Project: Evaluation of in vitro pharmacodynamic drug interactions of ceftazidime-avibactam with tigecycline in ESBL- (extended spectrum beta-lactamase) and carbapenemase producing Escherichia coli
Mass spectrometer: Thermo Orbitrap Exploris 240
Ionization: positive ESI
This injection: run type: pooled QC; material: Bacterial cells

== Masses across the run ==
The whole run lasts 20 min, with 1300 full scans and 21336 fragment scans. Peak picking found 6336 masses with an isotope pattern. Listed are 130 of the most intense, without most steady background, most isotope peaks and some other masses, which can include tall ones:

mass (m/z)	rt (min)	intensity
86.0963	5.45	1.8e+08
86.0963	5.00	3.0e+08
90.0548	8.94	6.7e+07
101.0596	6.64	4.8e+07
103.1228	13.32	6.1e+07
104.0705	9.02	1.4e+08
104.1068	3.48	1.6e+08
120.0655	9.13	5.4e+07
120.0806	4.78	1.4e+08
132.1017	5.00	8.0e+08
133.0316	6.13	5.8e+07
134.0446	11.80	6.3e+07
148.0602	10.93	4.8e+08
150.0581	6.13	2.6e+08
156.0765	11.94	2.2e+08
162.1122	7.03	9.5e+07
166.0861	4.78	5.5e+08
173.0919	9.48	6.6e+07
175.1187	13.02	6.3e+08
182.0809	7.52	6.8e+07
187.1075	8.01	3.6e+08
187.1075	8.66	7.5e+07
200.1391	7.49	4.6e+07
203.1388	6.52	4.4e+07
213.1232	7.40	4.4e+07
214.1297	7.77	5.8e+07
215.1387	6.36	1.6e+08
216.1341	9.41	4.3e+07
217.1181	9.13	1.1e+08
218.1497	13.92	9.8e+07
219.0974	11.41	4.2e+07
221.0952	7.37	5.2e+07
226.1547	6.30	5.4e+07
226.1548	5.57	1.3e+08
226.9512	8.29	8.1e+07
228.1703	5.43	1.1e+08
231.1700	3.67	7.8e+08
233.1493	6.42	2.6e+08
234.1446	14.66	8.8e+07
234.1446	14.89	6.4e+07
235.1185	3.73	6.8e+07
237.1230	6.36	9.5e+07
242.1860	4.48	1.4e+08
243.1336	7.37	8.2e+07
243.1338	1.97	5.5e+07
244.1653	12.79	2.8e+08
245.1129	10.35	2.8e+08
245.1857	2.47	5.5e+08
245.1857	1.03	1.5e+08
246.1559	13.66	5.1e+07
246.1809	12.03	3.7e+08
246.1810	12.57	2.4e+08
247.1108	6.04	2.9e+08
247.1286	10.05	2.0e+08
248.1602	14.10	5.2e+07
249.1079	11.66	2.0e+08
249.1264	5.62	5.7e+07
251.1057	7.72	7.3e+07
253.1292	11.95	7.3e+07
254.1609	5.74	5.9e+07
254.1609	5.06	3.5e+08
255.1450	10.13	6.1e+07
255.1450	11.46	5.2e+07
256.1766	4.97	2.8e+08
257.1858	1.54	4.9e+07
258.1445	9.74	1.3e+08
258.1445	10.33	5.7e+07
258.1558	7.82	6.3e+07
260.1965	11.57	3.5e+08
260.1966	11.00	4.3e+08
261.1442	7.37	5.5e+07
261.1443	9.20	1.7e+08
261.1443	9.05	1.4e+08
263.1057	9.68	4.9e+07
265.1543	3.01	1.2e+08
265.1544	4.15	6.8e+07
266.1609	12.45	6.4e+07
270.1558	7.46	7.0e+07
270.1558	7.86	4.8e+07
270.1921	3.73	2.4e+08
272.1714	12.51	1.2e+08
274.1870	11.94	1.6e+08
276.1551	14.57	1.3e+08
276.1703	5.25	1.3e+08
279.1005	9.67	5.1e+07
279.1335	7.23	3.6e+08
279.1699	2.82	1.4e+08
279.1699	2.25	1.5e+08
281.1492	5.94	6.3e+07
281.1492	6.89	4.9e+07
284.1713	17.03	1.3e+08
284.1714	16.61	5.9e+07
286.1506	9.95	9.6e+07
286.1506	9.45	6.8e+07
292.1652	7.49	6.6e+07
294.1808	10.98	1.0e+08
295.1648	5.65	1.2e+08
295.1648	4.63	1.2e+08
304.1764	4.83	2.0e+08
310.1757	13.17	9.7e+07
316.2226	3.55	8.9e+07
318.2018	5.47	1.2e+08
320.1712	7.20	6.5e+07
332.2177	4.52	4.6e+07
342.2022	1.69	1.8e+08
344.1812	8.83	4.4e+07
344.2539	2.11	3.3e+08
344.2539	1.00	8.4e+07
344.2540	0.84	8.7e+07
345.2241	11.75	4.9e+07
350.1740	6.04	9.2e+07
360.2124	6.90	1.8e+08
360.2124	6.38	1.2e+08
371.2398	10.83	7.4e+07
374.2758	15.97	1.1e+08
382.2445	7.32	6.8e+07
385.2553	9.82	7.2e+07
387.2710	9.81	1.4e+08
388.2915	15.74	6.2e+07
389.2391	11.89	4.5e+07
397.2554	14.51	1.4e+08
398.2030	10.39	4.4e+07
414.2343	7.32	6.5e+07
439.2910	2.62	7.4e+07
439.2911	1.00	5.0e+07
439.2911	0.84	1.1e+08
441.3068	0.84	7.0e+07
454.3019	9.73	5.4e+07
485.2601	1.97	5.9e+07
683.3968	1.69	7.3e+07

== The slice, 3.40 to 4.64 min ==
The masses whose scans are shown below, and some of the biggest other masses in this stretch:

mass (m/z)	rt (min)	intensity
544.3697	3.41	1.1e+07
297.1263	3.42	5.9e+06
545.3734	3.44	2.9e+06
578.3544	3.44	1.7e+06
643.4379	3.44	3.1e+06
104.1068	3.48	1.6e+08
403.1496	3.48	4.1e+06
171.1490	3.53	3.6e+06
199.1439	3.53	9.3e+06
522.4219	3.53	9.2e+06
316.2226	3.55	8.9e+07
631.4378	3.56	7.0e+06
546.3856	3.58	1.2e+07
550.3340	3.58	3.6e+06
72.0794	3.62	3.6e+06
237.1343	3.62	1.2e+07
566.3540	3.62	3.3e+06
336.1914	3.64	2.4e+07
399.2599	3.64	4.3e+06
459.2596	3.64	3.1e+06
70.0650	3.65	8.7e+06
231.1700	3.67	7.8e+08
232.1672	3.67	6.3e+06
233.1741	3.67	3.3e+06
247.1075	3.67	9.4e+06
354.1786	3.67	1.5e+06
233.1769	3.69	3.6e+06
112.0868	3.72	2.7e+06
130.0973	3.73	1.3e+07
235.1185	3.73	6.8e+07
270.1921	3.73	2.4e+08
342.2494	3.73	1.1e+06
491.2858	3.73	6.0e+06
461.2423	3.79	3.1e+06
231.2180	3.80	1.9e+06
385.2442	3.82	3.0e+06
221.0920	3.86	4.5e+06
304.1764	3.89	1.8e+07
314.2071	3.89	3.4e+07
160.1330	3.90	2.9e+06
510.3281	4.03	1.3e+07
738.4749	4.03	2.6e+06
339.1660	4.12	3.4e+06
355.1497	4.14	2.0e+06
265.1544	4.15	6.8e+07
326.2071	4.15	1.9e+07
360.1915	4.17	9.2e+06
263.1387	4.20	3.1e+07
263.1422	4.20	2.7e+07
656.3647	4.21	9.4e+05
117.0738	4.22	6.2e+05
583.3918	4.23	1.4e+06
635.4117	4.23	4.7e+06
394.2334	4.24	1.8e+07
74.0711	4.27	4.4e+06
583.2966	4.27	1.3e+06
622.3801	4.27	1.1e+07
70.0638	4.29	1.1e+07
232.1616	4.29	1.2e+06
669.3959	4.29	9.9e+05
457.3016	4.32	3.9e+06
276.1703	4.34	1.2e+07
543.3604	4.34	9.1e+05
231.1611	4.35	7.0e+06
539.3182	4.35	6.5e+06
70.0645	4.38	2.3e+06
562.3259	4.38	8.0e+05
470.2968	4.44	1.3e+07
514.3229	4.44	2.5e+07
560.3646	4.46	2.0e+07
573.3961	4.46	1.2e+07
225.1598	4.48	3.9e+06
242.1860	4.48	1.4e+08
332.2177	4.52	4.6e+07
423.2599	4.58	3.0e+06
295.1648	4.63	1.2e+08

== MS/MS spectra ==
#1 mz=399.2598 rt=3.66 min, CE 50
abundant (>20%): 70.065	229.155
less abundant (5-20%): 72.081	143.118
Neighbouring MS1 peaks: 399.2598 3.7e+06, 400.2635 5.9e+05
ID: Tentatively CCC(C)C(NC(=O)C1CCCN1C(=O)C(NC(=O)C(C)N)C(C)C)C(=O)O or a related isomer (C19H34N4O5, [M+H]+). Estimated probability 0.52.
Ranked candidates for C19H34N4O5 [M+H]+:
  CCC(C)C(NC(=O)C1CCCN1C(=O)C(NC(=O)C(C)N)C(C)C)C(=O)O 30%
  CC(C)CC(NC(=O)C1CCCN1C(=O)C(NC(=O)C(C)N)C(C)C)C(=O)O (in silico) 3%
  none of these 67%
Peak assignments:
  m/z 229.155 C11H21N2O3+
  m/z 143.118 C7H15N2O+
  m/z 72.081 C4H10N+
  m/z 70.065 C4H8N+

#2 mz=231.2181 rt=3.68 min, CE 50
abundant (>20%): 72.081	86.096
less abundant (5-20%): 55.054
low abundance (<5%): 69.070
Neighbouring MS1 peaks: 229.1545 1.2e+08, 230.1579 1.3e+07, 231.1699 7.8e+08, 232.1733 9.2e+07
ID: By mass alone: 86.096 C5H12N+, 72.081 C4H10N+. Possible markers: 86.096 (leucine or isoleucine immonium). Candidate ion formulas, none certain: C11H27N4O+, score 0.18. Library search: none. The spectrum may be mixed.

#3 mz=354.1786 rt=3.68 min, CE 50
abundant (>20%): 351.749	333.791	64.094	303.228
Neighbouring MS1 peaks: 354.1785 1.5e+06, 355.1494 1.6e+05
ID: Ion formula C15H29KN3O4+; adduct and structure open. This ion alone may not settle the call. Much of the strong signal is not assigned to this ion.

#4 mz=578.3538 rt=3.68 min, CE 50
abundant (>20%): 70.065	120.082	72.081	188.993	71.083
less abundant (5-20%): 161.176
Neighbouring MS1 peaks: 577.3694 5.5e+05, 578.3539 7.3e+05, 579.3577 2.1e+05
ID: Best ion formula, uncertain: C29H48N5O7+. This scan alone may not settle the call. Estimated probability 0.72.
Peak assignments:
  m/z 161.176 C7H21N4+
  m/z 120.082 C8H10N+
  m/z 72.081 C4H10N+
  m/z 70.065 C4H8N+

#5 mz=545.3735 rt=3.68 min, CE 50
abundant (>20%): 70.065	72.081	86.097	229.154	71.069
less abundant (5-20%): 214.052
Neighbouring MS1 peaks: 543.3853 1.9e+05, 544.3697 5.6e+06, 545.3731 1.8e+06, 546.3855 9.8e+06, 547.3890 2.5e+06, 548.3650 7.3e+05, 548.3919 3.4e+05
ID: By mass alone: 86.097 C5H12N+, 72.081 C4H10N+, 70.065 C4H8N+. Possible markers: 86.097 (leucine or isoleucine immonium), 70.065 (proline immonium). Formula: undetermined. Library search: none.

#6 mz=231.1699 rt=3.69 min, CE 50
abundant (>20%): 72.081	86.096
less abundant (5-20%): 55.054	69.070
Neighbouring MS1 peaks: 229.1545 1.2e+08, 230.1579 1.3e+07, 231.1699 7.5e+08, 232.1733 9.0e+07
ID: Tentatively ValylIsoleucine, CCC(C)C(NC(=O)C(N)C(C)C)C(=O)O or a related isomer (C11H22N2O3, [M+H]+). Estimated probability 0.55. Class: Carboxylic acids and derivatives.
Peak assignments:
  m/z 86.096 C5H12N+
  m/z 72.081 C4H10N+
  m/z 69.070 C5H9+
  m/z 55.054 C4H7+

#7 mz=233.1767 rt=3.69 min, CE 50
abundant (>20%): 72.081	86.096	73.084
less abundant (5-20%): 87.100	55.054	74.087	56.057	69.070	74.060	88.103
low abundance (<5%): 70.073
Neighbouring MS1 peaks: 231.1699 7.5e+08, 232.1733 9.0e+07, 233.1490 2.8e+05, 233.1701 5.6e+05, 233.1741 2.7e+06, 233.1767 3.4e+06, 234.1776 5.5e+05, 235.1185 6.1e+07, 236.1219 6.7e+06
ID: Tentatively ValylIsoleucine, CCC(C)C(NC(=O)C(N)C(C)C)C(=O)O or a related isomer (C11H22N2O3, [M+H]+). Estimated probability 0.51. Class: Carboxylic acids and derivatives. What was isolated is the M+2 isotope of that ion. The spectrum may be mixed.

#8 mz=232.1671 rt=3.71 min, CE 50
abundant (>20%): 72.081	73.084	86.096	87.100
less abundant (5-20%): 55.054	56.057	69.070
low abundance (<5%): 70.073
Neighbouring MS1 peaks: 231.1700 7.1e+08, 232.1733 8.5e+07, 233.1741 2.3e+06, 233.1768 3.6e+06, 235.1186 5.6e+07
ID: By mass alone: 86.096 C5H12N+, 72.081 C4H10N+, 69.070 C5H9+, 55.054 C4H7+. Possible markers: 86.096 (leucine or isoleucine immonium). Formula: undetermined. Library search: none. The spectrum may be mixed.

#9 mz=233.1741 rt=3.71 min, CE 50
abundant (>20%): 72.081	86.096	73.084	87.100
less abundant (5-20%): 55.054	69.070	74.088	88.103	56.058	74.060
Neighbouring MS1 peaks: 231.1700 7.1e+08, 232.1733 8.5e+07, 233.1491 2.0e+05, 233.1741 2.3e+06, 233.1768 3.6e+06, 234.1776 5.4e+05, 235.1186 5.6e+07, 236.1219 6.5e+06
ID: By mass alone: 86.096 C5H12N+, 72.081 C4H10N+, 69.070 C5H9+, 55.054 C4H7+. Possible markers: 86.096 (leucine or isoleucine immonium). Formula: undetermined. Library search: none.

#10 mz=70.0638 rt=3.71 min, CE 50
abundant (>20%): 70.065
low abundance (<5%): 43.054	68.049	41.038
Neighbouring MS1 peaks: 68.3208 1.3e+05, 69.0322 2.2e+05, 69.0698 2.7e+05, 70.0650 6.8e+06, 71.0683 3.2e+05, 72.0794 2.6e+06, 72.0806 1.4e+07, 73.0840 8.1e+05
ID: Best ion formula, uncertain: C4H8N+. Estimated probability 0.88.
Peak assignments:
  m/z 70.065 precursor
  m/z 43.054 C3H7+ loss of HCN
  m/z 41.038 C3H5+ loss of CH3N

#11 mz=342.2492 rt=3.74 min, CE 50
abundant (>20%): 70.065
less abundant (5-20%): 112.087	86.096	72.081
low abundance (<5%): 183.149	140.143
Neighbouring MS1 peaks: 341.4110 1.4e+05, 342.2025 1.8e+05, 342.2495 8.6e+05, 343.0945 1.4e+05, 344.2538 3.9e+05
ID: By mass alone: 112.087 C5H10N3+, 86.096 C5H12N+, 72.081 C4H10N+, 70.065 C4H8N+. Possible markers: 70.065 (proline immonium). Candidate ion formulas, none certain: C16H32N5O3+, score 0.43. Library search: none.

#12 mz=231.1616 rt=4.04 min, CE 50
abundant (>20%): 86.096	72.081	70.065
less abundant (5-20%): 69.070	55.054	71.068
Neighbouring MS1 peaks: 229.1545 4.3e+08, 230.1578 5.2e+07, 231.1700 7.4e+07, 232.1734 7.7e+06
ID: Best ion formula, uncertain: C13H19N4+. Estimated probability 0.76. The spectrum may be mixed.
Peak assignments:
  m/z 86.096 C5H12N+
  m/z 72.081 C4H10N+
  m/z 70.065 C4H8N+
  m/z 69.070 C5H9+
  m/z 55.054 C4H7+

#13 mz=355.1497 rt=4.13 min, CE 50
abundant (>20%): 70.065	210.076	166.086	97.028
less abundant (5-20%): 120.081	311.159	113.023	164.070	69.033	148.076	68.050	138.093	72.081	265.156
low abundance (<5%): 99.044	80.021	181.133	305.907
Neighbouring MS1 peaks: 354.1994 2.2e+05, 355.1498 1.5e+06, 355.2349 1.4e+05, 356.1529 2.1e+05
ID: Ion C16H23N2O7+, likely [M+H]+ of C16H22N2O7; structure open. Estimated probability 0.89. Class: Carboxylic acids and derivatives.
Peak assignments:
  m/z 311.159 C15H23N2O5+ loss of CO2
  m/z 210.076 C10H12NO4+
  m/z 181.133 C10H17N2O+
  m/z 166.086 C9H12NO2+
  m/z 164.070 C9H10NO2+
  m/z 148.076 C9H10NO+
  m/z 120.081 C8H10N+
  m/z 113.023 C5H5O3+
  m/z 99.044 C5H7O2+
  m/z 97.028 C5H5O2+
  m/z 72.081 C4H10N+
  m/z 70.065 C4H8N+
  m/z 69.033 C4H5O+
  m/z 68.050 C4H6N+

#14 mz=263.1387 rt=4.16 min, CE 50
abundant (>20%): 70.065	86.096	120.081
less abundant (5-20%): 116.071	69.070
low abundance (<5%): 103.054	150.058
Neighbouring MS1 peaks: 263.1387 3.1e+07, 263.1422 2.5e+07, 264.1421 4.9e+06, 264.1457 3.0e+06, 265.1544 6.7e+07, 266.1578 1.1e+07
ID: Best ion formula, uncertain: C14H19N2O3+. This scan alone may not settle the call. Estimated probability 0.79.
Peak assignments:
  m/z 120.081 C8H10N+
  m/z 116.071 C5H10NO2+
  m/z 86.096 C5H12N+
  m/z 70.065 C4H8N+
  m/z 69.070 C5H9+

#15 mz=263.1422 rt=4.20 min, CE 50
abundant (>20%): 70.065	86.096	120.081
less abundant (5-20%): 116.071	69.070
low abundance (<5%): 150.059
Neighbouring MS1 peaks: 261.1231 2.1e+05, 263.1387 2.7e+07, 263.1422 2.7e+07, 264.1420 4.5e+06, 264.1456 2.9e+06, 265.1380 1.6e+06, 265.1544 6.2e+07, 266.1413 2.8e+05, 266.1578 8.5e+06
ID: Ion C11H23N2O3S+, likely [M+H]+ of C11H22N2O3S; structure open. Estimated probability 0.93. Class: Carboxylic acids and derivatives. The spectrum may be mixed.
Ranked candidates for C11H22N2O3S [M+H]+:
  Leu-met, CSCCC(NC(=O)C(N)CC(C)C)C(=O)O 17%
  H-Ile-Met-OH, CCC(C)C(N)C(=O)NC(CCSC)C(=O)O 7%
  none of these 76%
Peak assignments:
  m/z 120.081 C8H10N+
  m/z 116.071 C5H10NO2+
  m/z 86.096 C5H12N+
  m/z 70.065 C4H8N+
  m/z 69.070 C5H9+

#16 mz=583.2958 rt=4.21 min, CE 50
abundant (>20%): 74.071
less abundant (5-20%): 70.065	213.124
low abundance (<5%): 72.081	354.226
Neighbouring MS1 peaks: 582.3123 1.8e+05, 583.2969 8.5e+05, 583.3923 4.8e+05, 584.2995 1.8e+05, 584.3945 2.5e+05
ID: By mass alone: 74.071 C2H8N3+, 70.065 C4H8N+. Possible markers: 70.065 (proline immonium). Formula: undetermined. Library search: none.

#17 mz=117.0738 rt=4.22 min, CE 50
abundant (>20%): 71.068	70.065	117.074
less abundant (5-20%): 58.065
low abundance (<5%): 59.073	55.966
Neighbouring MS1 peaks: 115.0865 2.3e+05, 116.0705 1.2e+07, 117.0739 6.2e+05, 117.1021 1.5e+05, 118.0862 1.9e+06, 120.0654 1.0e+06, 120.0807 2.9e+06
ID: Ion formula C5H10NO2+; adduct and structure open. What was isolated is the M+1 isotope of that ion.

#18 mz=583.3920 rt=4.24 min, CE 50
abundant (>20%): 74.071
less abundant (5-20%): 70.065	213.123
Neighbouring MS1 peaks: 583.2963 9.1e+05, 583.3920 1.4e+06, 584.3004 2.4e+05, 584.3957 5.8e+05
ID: By mass alone: 74.071 C2H8N3+, 70.065 C4H8N+. Possible markers: 70.065 (proline immonium). Formula: undetermined. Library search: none.

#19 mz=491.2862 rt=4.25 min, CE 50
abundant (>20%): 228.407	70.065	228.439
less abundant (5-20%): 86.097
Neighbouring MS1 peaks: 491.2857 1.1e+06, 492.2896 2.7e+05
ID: Ion formula C25H39N4O6+; adduct and structure open. This scan alone may not settle the call. Much of the strong signal is not assigned to this ion.

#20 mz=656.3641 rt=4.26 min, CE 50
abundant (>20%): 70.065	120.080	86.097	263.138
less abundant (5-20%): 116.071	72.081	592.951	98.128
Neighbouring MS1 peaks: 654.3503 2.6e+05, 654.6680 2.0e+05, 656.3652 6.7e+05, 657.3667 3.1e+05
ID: By mass alone: 120.080 C8H10N+, 116.071 C5H10NO2+, 86.097 C5H12N+, 72.081 C4H10N+, 70.065 C4H8N+. Possible markers: 120.080 (phenylalanine immonium), 86.097 (leucine or isoleucine immonium), 70.065 (proline immonium). Formula: undetermined. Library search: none.

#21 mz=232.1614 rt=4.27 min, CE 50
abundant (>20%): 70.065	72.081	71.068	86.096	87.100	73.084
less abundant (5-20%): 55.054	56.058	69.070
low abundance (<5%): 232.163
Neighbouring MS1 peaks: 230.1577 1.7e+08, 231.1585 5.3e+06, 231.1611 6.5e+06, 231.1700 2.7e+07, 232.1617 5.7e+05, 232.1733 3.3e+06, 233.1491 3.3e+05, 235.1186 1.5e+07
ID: Formula: undetermined. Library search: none. The spectrum may be mixed.

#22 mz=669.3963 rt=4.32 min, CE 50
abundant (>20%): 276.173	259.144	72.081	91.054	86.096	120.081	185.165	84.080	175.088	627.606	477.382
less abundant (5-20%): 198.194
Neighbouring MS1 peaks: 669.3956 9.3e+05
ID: Best ion formula, uncertain: C35H53N6O7+. Estimated probability 0.61.
Peak assignments:
  m/z 259.144 C15H19N2O2+
  m/z 185.165 C10H21N2O+
  m/z 120.081 C8H10N+
  m/z 91.054 C7H7+
  m/z 86.096 C5H12N+
  m/z 84.080 C5H10N+
  m/z 72.081 C4H10N+

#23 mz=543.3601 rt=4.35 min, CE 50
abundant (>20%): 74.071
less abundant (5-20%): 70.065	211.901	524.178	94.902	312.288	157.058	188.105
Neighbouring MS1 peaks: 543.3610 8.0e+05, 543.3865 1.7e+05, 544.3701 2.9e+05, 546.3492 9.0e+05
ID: By mass alone: 74.071 C2H8N3+, 70.065 C4H8N+. Formula: undetermined. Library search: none.

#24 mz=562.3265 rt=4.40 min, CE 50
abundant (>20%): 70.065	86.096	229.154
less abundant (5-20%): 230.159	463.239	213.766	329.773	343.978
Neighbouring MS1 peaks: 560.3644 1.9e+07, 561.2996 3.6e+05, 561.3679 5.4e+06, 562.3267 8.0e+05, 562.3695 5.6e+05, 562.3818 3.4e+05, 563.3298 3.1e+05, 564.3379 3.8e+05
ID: By mass alone: 86.096 C5H12N+, 70.065 C4H8N+. Possible markers: 86.096 (leucine or isoleucine immonium), 70.065 (proline immonium). Formula: undetermined. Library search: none. The spectrum may be mixed.

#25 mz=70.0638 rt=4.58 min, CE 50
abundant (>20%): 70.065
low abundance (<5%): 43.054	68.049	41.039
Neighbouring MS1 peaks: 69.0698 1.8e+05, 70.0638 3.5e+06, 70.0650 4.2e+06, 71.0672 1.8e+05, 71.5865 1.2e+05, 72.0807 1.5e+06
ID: Best ion formula, uncertain: C4H8N+. Estimated probability 0.88.
Peak assignments:
  m/z 70.065 precursor
  m/z 43.054 C3H7+ loss of HCN
  m/z 41.039 C3H5+ loss of CH3N

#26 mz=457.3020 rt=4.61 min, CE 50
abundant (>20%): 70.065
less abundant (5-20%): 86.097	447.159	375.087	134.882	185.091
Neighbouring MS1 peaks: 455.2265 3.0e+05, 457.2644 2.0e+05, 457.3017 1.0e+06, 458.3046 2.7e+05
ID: Best ion formula, uncertain: C22H41N4O6+. Estimated probability 0.54.
Peak assignments:
  m/z 86.097 C5H12N+
  m/z 70.065 C4H8N+

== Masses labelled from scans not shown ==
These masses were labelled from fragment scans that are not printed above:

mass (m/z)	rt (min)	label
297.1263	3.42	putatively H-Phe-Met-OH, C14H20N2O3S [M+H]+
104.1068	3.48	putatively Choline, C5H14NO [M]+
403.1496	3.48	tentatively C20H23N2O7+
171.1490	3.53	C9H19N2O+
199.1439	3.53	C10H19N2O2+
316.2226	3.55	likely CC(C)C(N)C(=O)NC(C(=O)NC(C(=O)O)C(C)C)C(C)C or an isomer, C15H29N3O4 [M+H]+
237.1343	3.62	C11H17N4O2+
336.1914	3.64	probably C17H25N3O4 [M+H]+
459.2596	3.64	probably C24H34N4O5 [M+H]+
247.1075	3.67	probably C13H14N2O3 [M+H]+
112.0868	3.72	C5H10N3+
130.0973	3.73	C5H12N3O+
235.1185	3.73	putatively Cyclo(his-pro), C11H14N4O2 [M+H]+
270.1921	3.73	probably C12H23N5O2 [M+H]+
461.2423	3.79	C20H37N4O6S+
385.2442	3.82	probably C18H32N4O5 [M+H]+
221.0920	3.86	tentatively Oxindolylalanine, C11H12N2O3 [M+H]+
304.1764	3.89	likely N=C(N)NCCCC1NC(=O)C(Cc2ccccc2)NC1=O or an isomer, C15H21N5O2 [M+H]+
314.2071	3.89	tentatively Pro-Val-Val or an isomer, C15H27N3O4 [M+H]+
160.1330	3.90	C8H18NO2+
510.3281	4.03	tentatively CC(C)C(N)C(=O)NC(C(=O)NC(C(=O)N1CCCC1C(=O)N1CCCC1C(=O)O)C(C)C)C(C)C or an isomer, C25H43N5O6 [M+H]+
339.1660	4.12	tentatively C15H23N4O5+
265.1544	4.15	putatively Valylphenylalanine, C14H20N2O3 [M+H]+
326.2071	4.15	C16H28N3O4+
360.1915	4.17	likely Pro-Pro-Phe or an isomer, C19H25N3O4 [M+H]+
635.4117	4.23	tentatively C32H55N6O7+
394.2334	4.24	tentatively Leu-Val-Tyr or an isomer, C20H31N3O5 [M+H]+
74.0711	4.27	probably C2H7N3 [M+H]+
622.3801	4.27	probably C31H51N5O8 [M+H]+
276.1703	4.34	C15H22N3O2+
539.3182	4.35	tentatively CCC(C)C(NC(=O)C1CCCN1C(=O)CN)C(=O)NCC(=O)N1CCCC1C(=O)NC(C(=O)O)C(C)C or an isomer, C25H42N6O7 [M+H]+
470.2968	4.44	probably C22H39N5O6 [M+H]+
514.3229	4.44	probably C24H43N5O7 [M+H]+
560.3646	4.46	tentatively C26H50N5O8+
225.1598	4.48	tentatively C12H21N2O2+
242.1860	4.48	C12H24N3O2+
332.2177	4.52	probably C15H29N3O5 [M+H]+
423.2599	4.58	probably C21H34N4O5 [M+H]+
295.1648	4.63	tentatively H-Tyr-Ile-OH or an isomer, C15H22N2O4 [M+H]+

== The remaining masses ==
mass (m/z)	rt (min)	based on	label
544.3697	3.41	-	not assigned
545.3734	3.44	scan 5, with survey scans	probably an isotope peak of 544.3697
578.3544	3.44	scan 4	tentatively C29H48N5O7+
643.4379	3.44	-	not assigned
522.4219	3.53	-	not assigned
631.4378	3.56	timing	probably [2M+H]+ of the molecule that gives 316.2226 (likely CC(C)C(N)C(=O)NC(C(=O)NC(C(=O)O)C(C)C)C(C)C or an isomer)
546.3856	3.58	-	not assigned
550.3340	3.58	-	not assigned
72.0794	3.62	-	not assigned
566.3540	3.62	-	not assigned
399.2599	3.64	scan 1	tentatively CCC(C)C(NC(=O)C1CCCN1C(=O)C(NC(=O)C(C)N)C(C)C)C(=O)O or an isomer, C19H34N4O5 [M+H]+
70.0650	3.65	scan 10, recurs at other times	tentatively C4H8N+ (perhaps background, or a peak's tail)
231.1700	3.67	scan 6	tentatively ValylIsoleucine or an isomer, C11H22N2O3 [M+H]+
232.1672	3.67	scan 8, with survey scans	probably an isotope peak of 231.1700
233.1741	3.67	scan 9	not assigned
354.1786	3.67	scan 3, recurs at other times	probably C15H29KN3O4+ (the spectrum may be mixed) (perhaps background, or a peak's tail)
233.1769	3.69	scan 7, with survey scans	probably an isotope peak of 231.1700
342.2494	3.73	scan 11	not assigned
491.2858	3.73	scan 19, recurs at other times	probably C25H39N4O6+ (the spectrum may be mixed) (perhaps background, or a peak's tail)
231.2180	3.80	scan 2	not assigned
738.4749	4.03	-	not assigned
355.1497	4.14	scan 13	probably C16H22N2O7 [M+H]+
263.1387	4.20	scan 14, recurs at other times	tentatively C14H19N2O3+ (perhaps background, or a peak's tail)
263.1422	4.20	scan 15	probably C11H22N2O3S [M+H]+ (the spectrum may be mixed)
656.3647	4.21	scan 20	not assigned
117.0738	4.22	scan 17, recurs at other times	perhaps an isotope peak of C5H10NO2+ (perhaps background, or a peak's tail)
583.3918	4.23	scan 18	not assigned
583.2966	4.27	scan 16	not assigned
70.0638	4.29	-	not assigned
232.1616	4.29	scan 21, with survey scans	probably an isotope peak of 229.1543
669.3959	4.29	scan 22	tentatively C35H53N6O7+
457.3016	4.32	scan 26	tentatively C22H41N4O6+
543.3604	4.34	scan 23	not assigned
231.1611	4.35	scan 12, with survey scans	probably an isotope peak of 229.1543, and not the ion that its scan alone suggests
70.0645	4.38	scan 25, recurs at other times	tentatively C4H8N+ (perhaps background, or a peak's tail)
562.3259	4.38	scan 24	not assigned
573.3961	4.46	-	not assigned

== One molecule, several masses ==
- At 3.55 min, 2 masses probably come from one molecule, likely CC(C)C(N)C(=O)NC(C(=O)NC(C(=O)O)C(C)C)C(C)C or an isomer (C15H29N3O4): 316.2226 [M+H]+ and 631.4378 [2M+H]+.